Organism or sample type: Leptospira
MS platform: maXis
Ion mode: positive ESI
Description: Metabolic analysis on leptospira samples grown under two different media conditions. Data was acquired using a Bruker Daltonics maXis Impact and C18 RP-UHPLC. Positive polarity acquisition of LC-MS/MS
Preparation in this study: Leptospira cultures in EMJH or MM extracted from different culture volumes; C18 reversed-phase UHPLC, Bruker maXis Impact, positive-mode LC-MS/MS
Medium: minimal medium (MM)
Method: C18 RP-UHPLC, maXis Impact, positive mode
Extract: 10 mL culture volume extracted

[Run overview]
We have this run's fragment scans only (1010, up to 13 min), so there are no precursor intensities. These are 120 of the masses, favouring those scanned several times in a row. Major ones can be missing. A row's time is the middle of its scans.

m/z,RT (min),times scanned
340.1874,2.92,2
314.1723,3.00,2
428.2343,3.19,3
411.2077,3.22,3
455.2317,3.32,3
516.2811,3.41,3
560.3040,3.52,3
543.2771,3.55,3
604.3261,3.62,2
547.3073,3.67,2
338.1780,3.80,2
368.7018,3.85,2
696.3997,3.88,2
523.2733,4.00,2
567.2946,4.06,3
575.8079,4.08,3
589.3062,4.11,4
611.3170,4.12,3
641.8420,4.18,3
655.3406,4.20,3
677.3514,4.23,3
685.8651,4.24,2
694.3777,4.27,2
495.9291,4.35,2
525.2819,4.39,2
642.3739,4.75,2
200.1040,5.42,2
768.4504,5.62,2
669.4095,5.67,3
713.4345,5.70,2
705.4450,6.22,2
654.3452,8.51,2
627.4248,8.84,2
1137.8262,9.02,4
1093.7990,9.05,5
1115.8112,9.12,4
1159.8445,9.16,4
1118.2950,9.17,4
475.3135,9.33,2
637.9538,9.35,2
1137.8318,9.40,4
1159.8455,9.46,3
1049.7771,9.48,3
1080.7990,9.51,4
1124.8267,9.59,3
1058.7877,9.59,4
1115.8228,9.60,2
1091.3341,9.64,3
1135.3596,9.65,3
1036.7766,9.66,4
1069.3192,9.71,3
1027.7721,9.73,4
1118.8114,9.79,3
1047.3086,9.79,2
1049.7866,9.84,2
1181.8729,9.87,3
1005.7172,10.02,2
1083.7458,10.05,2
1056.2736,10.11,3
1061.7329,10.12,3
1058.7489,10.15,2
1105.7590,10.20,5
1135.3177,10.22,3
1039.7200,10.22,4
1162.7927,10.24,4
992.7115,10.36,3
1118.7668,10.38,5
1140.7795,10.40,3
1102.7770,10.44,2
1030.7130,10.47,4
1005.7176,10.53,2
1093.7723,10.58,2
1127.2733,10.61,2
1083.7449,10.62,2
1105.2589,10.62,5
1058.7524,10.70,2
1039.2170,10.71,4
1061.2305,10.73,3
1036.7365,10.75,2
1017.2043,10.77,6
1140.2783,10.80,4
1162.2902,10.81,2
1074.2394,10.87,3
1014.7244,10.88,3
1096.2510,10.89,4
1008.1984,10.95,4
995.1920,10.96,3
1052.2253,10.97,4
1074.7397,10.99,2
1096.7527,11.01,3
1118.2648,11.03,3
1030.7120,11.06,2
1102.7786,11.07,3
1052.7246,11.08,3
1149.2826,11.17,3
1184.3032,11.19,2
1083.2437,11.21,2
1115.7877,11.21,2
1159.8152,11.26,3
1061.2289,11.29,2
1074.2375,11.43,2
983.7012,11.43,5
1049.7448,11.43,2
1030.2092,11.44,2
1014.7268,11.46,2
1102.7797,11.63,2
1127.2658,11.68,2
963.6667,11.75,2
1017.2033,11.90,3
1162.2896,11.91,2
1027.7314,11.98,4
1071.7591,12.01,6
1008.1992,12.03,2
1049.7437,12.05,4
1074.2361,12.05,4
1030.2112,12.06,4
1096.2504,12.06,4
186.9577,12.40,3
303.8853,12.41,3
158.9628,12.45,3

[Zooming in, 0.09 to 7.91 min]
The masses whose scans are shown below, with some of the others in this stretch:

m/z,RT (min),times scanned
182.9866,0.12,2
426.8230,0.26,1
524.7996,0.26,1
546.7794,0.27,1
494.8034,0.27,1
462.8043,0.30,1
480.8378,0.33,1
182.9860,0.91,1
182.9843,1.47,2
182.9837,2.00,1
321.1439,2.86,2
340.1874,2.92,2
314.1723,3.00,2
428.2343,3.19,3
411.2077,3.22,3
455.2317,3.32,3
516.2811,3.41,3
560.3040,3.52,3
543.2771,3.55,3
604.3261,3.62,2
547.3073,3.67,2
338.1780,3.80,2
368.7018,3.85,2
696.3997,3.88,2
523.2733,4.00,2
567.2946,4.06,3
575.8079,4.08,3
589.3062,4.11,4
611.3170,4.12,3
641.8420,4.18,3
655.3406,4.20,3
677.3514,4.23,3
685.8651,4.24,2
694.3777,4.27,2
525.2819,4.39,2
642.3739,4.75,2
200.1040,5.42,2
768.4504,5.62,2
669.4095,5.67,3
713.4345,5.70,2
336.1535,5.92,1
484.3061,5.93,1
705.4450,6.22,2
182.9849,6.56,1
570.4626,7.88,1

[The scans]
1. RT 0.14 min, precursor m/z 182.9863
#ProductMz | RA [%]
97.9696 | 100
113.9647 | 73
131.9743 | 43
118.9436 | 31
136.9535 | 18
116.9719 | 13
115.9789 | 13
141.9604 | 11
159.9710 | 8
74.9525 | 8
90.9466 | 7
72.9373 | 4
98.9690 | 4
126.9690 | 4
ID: Reads as inorganic or metal-containing ion. (p = 0.80)

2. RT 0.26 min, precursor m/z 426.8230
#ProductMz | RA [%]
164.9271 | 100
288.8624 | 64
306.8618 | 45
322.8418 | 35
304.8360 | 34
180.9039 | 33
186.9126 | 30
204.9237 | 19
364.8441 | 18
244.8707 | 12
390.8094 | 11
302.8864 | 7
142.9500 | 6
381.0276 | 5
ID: Reads as inorganic or metal-containing ion. (p = 0.80)

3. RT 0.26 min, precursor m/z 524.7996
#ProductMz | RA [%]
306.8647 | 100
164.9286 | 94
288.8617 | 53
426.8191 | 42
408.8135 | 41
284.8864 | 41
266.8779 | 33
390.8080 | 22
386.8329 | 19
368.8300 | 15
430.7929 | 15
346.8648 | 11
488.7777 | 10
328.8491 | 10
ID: Reads as inorganic or metal-containing ion. (p = 0.80)

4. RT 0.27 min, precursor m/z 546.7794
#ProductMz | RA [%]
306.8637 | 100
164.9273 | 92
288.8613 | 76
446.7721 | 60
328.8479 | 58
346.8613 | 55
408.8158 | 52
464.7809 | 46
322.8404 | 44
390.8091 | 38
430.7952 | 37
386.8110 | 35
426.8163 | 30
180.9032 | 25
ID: Reads as inorganic or metal-containing ion. (p = 0.80)

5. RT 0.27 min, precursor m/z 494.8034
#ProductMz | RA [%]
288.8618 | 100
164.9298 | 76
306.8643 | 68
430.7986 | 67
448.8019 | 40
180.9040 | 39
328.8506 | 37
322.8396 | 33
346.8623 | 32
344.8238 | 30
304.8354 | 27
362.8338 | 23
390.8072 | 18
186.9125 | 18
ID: Reads as inorganic or metal-containing ion. (p = 0.80)

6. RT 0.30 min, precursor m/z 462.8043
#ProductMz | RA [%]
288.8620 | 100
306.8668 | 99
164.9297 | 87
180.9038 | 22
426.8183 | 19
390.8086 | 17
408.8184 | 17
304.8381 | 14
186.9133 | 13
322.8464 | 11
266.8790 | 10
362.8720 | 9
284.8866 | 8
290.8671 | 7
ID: Reads as inorganic or metal-containing ion. (p = 0.80)

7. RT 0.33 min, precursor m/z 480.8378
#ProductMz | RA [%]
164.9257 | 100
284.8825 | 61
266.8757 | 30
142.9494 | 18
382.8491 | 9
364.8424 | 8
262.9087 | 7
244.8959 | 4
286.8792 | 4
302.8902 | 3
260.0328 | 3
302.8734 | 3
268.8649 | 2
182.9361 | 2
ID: Reads as inorganic or metal-containing ion. (p = 0.80)

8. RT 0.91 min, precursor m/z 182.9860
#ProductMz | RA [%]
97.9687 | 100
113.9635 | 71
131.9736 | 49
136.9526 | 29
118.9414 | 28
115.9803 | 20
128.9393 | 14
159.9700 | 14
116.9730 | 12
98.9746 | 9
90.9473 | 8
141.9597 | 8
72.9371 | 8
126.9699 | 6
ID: Reads as inorganic or metal-containing ion. (p = 0.80)

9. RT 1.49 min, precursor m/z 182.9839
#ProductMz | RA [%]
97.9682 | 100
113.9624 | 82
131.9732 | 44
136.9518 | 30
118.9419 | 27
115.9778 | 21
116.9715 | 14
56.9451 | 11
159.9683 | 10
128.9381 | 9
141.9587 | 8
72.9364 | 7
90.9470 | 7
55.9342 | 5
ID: Reads as inorganic or metal-containing ion. (p = 0.80)

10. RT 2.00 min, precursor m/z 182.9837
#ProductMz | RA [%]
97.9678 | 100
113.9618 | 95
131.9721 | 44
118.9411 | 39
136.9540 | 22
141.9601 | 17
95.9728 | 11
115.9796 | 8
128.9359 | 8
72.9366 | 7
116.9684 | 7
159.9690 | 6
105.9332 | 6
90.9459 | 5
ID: Reads as inorganic or metal-containing ion. (p = 0.80)

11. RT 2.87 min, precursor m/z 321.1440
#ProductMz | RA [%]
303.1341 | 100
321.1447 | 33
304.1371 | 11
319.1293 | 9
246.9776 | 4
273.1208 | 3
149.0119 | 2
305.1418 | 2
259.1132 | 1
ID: Tentative composition C14H22N2NaO5+. This ion alone may not settle the call. (p = 0.79).
Peaks: 303.1341 = C14H20N2NaO4+ loss of H2O; 321.1447 = precursor

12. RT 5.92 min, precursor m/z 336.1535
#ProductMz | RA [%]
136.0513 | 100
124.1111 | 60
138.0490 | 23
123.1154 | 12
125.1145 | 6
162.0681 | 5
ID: Tentative composition C15H27ClNO5+. (p = 0.50).
Peaks: 123.1154 = C9H15+; 124.1111 = C8H14N+; 136.0513 = C5H11ClNO+; 162.0681 = C7H13ClNO+ loss of C8H14O4
Possible structures for C15H26ClNO5 [M+H]+ (probability): CC1(C)CC(OC(=O)CCC(=O)O)CC(C)(C)N1OCCCl (in silico), p=0.15; none of these, p=0.85

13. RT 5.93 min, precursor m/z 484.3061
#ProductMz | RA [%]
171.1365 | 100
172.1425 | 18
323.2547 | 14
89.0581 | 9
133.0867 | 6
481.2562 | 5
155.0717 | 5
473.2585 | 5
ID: [M+NH4]+ of C22H42O10, probably CCCCCCCC(=O)OCCOCCOCCOCCOCCOCCOCC(=O)O. (p = 0.75).
Peaks: 89.0581 = C4H9O2+; 155.0717 = C8H11O3+; 171.1365 = C10H19O2+ (*CCOC(=O)CCCCCCC); 323.2547 = C20H35O3+
Possible structures for C22H42O10 [M+NH4]+ (probability): CCCCCCCC(=O)OCCOCCOCCOCCOCCOCCOCC(=O)O, p=0.75; none of these, p=0.25

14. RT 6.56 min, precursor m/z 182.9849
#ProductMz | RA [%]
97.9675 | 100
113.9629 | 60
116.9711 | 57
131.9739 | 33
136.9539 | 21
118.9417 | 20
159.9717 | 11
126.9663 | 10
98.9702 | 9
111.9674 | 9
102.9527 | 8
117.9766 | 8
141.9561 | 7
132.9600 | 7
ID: Reads as inorganic or metal-containing ion. (p = 0.80)

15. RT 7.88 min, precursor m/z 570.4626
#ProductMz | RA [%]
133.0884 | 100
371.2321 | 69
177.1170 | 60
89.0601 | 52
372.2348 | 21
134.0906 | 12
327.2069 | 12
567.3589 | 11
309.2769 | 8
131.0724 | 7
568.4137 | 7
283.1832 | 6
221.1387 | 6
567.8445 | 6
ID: Tentative composition C29H64NO9+. This scan alone may not settle the call. (p = 0.89).
Peaks: 89.0601 = C4H9O2+; 221.1387 = C10H21O5+; 309.2769 = C20H37O2+; 371.2321 = C16H35O9+ loss of C13H29N

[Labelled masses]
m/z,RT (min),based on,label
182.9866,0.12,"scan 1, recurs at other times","probably an inorganic or metal-containing ion (perhaps background, or a peak's tail)"
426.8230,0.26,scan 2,probably an inorganic or metal-containing ion
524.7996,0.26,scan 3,probably an inorganic or metal-containing ion
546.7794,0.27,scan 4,probably an inorganic or metal-containing ion
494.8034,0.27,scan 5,probably an inorganic or metal-containing ion
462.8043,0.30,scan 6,probably an inorganic or metal-containing ion
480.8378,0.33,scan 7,probably an inorganic or metal-containing ion
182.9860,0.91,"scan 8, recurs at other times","probably an inorganic or metal-containing ion (perhaps background, or a peak's tail)"
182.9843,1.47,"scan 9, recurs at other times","probably an inorganic or metal-containing ion (perhaps background, or a peak's tail)"
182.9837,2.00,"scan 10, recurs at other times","probably an inorganic or metal-containing ion (perhaps background, or a peak's tail)"
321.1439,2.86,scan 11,tentatively C14H22N2NaO5+
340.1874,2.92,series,"likely an ethoxylated polymer, one of a series 44.026 Da apart in neutral mass"
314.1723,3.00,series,"likely an ethoxylated polymer, one of a series 44.026 Da apart in neutral mass"
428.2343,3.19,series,"likely an ethoxylated polymer, one of a series 44.026 Da apart in neutral mass"
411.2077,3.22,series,"likely an ethoxylated polymer, one of a series 44.026 Da apart in neutral mass"
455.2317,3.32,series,"likely an ethoxylated polymer, one of a series 44.026 Da apart in neutral mass"
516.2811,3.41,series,"likely an ethoxylated polymer, one of a series 44.026 Da apart in neutral mass"
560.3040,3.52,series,"likely an ethoxylated polymer, one of a series 44.026 Da apart in neutral mass"
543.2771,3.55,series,"likely an ethoxylated polymer, one of a series 44.026 Da apart in neutral mass"
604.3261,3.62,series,"likely an ethoxylated polymer, one of a series 44.026 Da apart in neutral mass"
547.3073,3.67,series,"likely an ethoxylated polymer, one of a series 44.026 Da apart in neutral mass"
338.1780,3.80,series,"likely an ethoxylated polymer, one of a series 44.026 Da apart in neutral mass"
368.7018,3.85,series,"likely an ethoxylated polymer, one of a series 44.026 Da apart in neutral mass"
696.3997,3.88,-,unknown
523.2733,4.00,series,"likely an ethoxylated polymer, one of a series 44.026 Da apart in neutral mass"
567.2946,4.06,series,"likely an ethoxylated polymer, one of a series 44.026 Da apart in neutral mass"
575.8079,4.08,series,"likely an ethoxylated polymer, one of a series 44.026 Da apart in neutral mass"
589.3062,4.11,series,"likely an ethoxylated polymer, one of a series 44.026 Da apart in neutral mass"
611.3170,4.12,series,"likely an ethoxylated polymer, one of a series 44.026 Da apart in neutral mass"
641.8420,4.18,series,"likely an ethoxylated polymer, one of a series 44.026 Da apart in neutral mass"
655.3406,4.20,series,"likely an ethoxylated polymer, one of a series 44.026 Da apart in neutral mass"
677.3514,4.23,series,"likely an ethoxylated polymer, one of a series 44.026 Da apart in neutral mass"
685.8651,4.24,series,"likely an ethoxylated polymer, one of a series 44.026 Da apart in neutral mass"
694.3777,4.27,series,"likely an ethoxylated polymer, one of a series 44.026 Da apart in neutral mass"
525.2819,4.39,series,"likely an ethoxylated polymer, one of a series 44.026 Da apart in neutral mass"
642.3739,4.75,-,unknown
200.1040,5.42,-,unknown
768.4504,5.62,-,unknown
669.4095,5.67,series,"likely an ethoxylated polymer, one of a series 44.026 Da apart in neutral mass"
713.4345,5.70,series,"likely an ethoxylated polymer, one of a series 44.026 Da apart in neutral mass"
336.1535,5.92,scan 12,tentatively C15H27ClNO5+
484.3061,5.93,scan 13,"likely CCCCCCCC(=O)OCCOCCOCCOCCOCCOCCOCC(=O)O, C22H42O10 [M+NH4]+, usually a lab contaminant"
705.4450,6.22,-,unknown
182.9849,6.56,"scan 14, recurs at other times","probably an inorganic or metal-containing ion (perhaps background, or a peak's tail)"
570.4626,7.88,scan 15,tentatively C29H64NO9+